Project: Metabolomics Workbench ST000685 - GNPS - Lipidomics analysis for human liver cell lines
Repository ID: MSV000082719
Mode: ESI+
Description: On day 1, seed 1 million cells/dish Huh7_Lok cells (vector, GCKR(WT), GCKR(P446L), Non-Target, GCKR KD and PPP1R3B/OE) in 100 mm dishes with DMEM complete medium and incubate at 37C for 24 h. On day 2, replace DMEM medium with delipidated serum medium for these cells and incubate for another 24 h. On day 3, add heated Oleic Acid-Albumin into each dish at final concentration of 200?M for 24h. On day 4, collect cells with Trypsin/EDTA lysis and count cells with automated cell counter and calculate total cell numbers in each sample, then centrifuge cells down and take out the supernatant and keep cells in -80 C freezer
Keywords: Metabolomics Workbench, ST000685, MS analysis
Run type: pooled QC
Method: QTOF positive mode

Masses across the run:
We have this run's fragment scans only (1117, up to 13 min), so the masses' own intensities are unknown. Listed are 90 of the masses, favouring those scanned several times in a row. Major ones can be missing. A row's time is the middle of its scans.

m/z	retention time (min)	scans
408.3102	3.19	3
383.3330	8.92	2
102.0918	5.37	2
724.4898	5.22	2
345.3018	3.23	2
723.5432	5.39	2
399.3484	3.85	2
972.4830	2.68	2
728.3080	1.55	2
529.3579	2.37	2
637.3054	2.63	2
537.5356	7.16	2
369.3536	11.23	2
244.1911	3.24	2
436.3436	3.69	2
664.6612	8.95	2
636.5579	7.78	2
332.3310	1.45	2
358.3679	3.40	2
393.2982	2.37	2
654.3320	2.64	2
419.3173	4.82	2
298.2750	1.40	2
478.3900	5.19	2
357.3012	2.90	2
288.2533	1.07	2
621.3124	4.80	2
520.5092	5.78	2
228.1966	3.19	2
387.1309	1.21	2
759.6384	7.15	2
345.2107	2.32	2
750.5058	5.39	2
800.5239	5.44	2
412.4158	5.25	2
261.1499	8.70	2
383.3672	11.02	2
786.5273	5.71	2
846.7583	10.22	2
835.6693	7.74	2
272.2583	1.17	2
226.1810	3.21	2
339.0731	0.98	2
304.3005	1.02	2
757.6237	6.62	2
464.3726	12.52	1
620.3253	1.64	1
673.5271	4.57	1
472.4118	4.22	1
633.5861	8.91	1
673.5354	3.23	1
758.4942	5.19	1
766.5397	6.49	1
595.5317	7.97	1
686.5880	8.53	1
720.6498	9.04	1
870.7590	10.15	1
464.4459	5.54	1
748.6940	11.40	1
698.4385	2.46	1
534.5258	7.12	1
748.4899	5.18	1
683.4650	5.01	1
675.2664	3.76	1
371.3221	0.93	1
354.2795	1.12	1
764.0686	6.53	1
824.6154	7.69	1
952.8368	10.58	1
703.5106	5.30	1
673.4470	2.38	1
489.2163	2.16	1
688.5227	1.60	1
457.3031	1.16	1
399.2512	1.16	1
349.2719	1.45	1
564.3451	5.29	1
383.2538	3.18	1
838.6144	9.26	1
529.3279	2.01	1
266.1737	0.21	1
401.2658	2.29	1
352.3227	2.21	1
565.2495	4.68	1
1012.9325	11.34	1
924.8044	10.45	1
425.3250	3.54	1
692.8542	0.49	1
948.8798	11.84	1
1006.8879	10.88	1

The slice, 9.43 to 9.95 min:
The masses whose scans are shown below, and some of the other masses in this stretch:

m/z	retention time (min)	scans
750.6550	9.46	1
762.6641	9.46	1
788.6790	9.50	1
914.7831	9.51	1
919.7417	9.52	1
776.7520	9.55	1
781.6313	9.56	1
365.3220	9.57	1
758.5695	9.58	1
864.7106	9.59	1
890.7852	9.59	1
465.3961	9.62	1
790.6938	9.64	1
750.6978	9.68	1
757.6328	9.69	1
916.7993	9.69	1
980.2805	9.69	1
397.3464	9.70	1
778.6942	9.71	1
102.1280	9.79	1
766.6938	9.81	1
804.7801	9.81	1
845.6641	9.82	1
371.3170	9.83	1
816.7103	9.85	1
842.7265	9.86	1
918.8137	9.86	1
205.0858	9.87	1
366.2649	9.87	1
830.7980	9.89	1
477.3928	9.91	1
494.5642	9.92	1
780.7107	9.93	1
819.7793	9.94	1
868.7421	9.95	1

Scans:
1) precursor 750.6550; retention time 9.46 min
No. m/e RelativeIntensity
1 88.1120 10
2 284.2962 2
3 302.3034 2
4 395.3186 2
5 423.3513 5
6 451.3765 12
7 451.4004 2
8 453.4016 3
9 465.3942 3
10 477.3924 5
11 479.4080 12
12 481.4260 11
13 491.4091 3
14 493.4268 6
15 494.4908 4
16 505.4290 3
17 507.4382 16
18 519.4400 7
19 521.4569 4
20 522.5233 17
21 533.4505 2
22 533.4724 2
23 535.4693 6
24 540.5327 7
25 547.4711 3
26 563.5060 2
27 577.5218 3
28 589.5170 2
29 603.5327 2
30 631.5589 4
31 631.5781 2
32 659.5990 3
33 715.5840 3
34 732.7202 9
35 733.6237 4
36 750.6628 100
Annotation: Neutral losses: NH3 to 733.6237. Small ions: 88.1120 C5H14N+.

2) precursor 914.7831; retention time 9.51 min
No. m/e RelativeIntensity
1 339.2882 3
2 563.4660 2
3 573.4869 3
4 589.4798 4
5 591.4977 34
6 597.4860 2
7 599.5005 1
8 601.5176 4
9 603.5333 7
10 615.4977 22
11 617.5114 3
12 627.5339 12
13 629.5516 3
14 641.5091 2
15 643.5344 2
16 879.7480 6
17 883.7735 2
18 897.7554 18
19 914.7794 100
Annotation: Ion formula probably C57H104NO7+.
Assigned peaks:
914.7794 C57H104NO7+ precursor
897.7554 C57H101O7+ (NH3 lost)
879.7480 C57H99O6+ (H2O + NH3 lost)
641.5091 C41H69O5+
629.5516 C41H73O4+
627.5339 C41H71O4+
617.5114 C39H69O5+
615.4977 C39H67O5+
603.5333 C39H71O4+
601.5176 C39H69O4+
599.5005 C39H67O4+
597.4860 C39H65O4+
591.4977 C37H67O5+
589.4798 C37H65O5+
573.4869 C37H65O4+
563.4660 C35H63O5+
339.2882 C21H39O3+

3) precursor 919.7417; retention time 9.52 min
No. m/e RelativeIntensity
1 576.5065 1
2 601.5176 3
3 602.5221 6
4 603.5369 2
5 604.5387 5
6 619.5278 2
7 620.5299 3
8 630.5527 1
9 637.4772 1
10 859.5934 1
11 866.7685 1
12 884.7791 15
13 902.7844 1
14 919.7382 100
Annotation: Ion formula C57H100NaO7+; adduct and structure open. This ion alone may not settle the call.
Assigned peaks:
919.7382 C57H100NaO7+ precursor
637.4772 C39H66NaO5+
603.5369 C39H71O4+

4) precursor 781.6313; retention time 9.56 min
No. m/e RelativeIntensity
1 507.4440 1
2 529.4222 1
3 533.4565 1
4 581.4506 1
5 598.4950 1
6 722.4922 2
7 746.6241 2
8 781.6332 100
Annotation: Ion formula probably C48H86NaO6+.
Assigned peaks:
781.6332 C48H86NaO6+ precursor
581.4506 C36H62NaO4+
507.4440 C32H59O4+

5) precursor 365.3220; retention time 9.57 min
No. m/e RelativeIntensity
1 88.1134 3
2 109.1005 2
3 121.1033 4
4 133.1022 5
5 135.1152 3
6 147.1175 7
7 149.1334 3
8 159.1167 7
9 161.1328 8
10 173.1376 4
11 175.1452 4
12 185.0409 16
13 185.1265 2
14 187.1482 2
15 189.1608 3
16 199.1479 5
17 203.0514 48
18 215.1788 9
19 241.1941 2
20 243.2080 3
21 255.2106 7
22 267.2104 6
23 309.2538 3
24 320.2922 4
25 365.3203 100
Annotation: Small ions: 161.1328 C12H17+, 159.1167 C12H15+, 149.1334 C11H17+, 147.1175 C11H15+, 133.1022 C10H13+.

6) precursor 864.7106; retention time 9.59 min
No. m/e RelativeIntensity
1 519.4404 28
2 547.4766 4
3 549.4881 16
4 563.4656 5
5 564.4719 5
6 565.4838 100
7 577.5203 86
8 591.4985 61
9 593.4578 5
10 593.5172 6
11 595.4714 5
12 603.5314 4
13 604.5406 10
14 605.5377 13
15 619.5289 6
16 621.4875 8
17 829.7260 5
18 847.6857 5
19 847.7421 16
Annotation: Lipid: TG 52:8 (C55H90O6, [M+NH4]+). Sum composition; the individual chains are not resolved.
Assigned peaks:
847.6857 C55H91O6+ (NH3 lost)
621.4875 C41H65O4+
619.5289 C39H71O5+
605.5377 C38H71NO4+•
603.5314 C39H71O4+
595.4714 C39H63O4+
593.4578 C39H61O4+
591.4985 C37H67O5+
577.5203 C37H69O4+
565.4838 C35H65O5+
563.4656 C35H63O5+
549.4881 C35H65O4+
519.4404 C33H59O4+

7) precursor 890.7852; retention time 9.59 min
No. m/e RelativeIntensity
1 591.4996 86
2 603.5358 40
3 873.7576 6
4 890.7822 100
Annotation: Ion formula probably C55H104NO7+.
Assigned peaks:
890.7822 C55H104NO7+ precursor
873.7576 C55H101O7+ (NH3 lost)
603.5358 C39H71O4+
591.4996 C37H67O5+

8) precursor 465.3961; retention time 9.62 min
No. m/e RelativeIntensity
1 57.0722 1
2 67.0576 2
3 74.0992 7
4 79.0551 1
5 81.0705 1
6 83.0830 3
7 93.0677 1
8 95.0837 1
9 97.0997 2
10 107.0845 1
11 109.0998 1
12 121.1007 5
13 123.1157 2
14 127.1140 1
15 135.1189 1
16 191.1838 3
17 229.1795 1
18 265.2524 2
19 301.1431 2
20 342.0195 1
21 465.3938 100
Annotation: Ion formula probably C29H53O4+.

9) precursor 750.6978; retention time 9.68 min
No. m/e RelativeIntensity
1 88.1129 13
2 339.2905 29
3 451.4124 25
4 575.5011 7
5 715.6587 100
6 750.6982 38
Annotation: Ion formula C47H92NO5+; adduct and structure open. Class: Glycerolipids.
Assigned peaks:
750.6982 C47H92NO5+ precursor
715.6587 C47H87O4+ (H2O + NH3 lost)
451.4124 C29H55O3+
339.2905 C21H39O3+

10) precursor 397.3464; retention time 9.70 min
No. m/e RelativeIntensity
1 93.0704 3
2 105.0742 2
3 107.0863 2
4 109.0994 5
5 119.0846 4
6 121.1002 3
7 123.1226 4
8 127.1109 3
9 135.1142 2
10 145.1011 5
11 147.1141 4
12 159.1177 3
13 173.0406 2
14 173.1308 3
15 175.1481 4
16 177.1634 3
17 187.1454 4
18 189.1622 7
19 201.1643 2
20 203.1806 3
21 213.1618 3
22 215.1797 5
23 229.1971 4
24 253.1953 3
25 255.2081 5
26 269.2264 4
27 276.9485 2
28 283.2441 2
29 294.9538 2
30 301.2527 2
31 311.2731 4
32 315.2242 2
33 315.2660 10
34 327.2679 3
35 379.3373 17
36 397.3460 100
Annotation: Ion formula C28H45O+; adduct and structure open.
Structure candidates, most likely first:
ergosta-5,7,24(28)-trien-3beta-ol, C=C(CCC(C)C1CCC2C3=CC=C4CC(O)CCC4(C)C3CCC21C)C(C)C as [M+H]+: 7%
CC(C)C(=O)CCC(C)C1CCC2C3=C(CCC21C)C1(C)CCC(O)C(C)C1CC3 as [M+H-H2O]+ (in silico): 5%
CC(C)C(=O)CCC(C)C1CCCC2C3CC=C4CC(O)CCC4(C)C3CCC12C as [M+H-H2O]+: 4%
CC(C)C(=O)CCCC(C)C1CCC2C3CC=C4CC(O)CCC4(C)C3CCC12C as [M+H-H2O]+ (in silico): 3%
not listed: 81%
Assigned peaks:
397.3460 C28H45O+ precursor
379.3373 C28H43+ (H2O lost)
327.2679 C23H35O+ (C5H10 lost)
315.2660 C22H35O+ (C6H10 lost)
311.2731 C23H35+ (C5H10O lost)
301.2527 C21H33O+ (C7H12 lost)
269.2264 C20H29+
253.1953 C19H25+
215.1797 C16H23+
203.1806 C15H23+
201.1643 C15H21+
177.1634 C13H21+
175.1481 C13H19+
159.1177 C12H15+
145.1011 C11H13+
127.1109 C8H15O+
121.1002 C9H13+
119.0846 C9H11+
107.0863 C8H11+
93.0704 C7H9+

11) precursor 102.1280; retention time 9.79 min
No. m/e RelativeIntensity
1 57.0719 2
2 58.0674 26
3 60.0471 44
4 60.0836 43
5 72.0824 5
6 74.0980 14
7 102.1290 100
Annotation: Ion formula probably C6H16N+. Some main peaks are unassigned, so the spectrum may be mixed.

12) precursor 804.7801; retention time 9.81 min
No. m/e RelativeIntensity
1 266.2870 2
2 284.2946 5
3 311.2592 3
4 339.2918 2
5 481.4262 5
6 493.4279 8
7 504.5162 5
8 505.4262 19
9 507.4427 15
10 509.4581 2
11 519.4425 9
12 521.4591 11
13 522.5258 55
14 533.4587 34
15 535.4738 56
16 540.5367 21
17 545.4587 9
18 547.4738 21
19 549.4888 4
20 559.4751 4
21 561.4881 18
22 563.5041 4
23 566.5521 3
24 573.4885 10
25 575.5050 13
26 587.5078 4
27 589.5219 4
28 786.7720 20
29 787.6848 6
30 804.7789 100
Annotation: Ion formula probably C52H102NO4+.
Structure candidates for C52H101NO4 [M+H]+, most likely first:
CCCCCCCCC=CCCCCCCCC(=O)OCC(NC(=O)CCCCCCCCCCCCCCC)C(O)CCCCCCCCCCCCCCC (in silico): 14%
not listed: 86%
Assigned peaks:
804.7789 C52H102NO4+ precursor
786.7720 C52H100NO3+ (H2O lost)
566.5521 C36H72NO3+
563.5041 C36H67O4+
549.4888 C35H65O4+
540.5367 C34H70NO3+
535.4738 C34H63O4+
522.5258 C34H68NO2+
521.4591 C33H61O4+
509.4581 C32H61O4+
507.4427 C32H59O4+
504.5162 C34H66NO+
493.4279 C31H57O4+
481.4262 C30H57O4+
311.2592 C19H35O3+
284.2946 C18H38NO+

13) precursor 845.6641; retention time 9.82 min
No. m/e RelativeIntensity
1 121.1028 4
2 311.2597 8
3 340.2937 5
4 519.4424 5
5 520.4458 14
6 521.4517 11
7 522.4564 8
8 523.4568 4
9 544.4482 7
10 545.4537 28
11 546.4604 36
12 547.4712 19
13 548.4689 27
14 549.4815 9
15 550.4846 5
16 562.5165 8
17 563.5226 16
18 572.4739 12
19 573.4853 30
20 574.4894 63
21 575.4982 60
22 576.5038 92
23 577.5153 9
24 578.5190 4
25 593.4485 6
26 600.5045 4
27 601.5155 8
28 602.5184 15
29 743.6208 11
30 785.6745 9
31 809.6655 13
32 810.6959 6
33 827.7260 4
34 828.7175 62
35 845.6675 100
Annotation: Ion formula C53H90NaO6+; adduct and structure open. This ion alone may not settle the call.
Assigned peaks:
845.6675 C53H90NaO6+ precursor
743.6208 C47H83O6+
575.4982 C35H68NaO4+
549.4815 C33H66NaO4+
521.4517 C31H62NaO4+
519.4424 C33H59O4+
311.2597 C19H35O3+

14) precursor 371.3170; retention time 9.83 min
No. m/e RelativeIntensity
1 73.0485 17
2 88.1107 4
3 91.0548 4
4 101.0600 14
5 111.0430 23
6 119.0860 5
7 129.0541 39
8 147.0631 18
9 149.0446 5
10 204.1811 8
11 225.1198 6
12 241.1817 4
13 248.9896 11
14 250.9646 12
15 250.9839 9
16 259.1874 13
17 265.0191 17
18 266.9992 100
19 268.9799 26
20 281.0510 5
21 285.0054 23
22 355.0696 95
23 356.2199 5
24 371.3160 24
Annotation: Ion formula C22H43O4+; adduct and structure open.

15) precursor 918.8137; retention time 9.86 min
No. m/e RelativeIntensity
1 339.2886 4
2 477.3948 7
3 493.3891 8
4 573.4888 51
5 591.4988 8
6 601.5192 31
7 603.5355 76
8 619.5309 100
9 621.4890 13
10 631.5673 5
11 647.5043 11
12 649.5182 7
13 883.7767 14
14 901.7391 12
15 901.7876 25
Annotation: Ion formula probably C57H108NO7+.
Assigned peaks:
901.7876 C57H105O7+ (NH3 lost)
883.7767 C57H103O6+ (H2O + NH3 lost)
631.5673 C41H75O4+
619.5309 C39H71O5+
603.5355 C39H71O4+
601.5192 C39H69O4+
591.4988 C37H67O5+
573.4888 C37H65O4+
493.3891 C30H53O5+
477.3948 C30H53O4+
339.2886 C21H39O3+

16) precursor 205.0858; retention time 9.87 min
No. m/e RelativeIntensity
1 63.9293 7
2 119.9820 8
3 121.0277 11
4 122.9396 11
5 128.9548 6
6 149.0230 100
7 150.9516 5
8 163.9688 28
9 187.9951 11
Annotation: Likely Monobutyl phthalate, CCCCOC(=O)c1ccccc1C(=O)O or a close isomer (C12H14O4, [M+H-H2O]+). Class: Benzene and substituted derivatives.
Structure candidates for C12H14O4 [M+H-H2O]+, most likely first:
Monobutyl phthalate, CCCCOC(=O)c1ccccc1C(=O)O: 39%
not listed: 61%
Assigned peaks:
149.0230 C8H5O3+ (C4H8 lost)
121.0277 C7H5O2+ (C5H8O lost)

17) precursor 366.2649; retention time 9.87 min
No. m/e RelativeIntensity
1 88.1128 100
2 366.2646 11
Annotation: Ion formula probably C21H36NO4+.
Structure candidates for C21H32O4 [M+NH4]+, most likely first:
CC(=O)C1(O)CCC2C3CCC4CC(O)CCC4(C)C3C(=O)CC21C: 11%
not listed: 89%
Assigned peaks:
366.2646 C21H36NO4+ precursor
88.1128 C5H14N+

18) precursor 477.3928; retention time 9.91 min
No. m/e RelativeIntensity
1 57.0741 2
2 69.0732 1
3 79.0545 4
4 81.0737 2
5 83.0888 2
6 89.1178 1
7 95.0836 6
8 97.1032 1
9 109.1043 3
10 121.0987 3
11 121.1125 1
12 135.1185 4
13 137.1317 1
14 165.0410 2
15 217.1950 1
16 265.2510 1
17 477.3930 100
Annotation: Small ions: 137.1317 C10H17+, 79.0545 C6H7+.

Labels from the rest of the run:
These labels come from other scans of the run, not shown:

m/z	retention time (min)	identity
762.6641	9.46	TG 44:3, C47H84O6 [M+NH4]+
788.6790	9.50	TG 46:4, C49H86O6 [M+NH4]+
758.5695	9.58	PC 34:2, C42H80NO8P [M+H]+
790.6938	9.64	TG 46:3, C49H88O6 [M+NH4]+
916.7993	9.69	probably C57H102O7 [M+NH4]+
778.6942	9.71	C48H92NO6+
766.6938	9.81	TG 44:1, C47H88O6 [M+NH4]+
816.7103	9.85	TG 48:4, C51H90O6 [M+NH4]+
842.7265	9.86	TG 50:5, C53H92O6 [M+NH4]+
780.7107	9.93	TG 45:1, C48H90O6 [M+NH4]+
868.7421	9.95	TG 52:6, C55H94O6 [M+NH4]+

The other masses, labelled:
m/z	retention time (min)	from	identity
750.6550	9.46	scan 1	no label
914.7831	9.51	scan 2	tentatively C57H104NO7+
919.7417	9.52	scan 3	probably C57H100NaO7+
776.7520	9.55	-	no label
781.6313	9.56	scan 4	tentatively C48H86NaO6+
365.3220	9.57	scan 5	no label
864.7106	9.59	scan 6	TG 52:8, C55H90O6 [M+NH4]+
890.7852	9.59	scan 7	tentatively C55H104NO7+
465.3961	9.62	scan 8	tentatively C29H53O4+
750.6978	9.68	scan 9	C47H92NO5+
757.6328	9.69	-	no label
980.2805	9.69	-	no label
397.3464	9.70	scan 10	C28H45O+
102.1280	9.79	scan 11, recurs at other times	tentatively C6H16N+ (the spectrum may be mixed) (perhaps background, or a peak's tail)
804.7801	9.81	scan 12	tentatively C52H102NO4+
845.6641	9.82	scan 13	probably C53H90NaO6+
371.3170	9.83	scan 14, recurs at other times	probably C22H43O4+ (perhaps background, or a peak's tail)
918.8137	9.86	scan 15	tentatively C57H108NO7+
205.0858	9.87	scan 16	likely Monobutyl phthalate or an isomer, C12H14O4 [M+H-H2O]+, usually a lab contaminant
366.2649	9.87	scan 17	tentatively C21H36NO4+
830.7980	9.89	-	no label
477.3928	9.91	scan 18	no label
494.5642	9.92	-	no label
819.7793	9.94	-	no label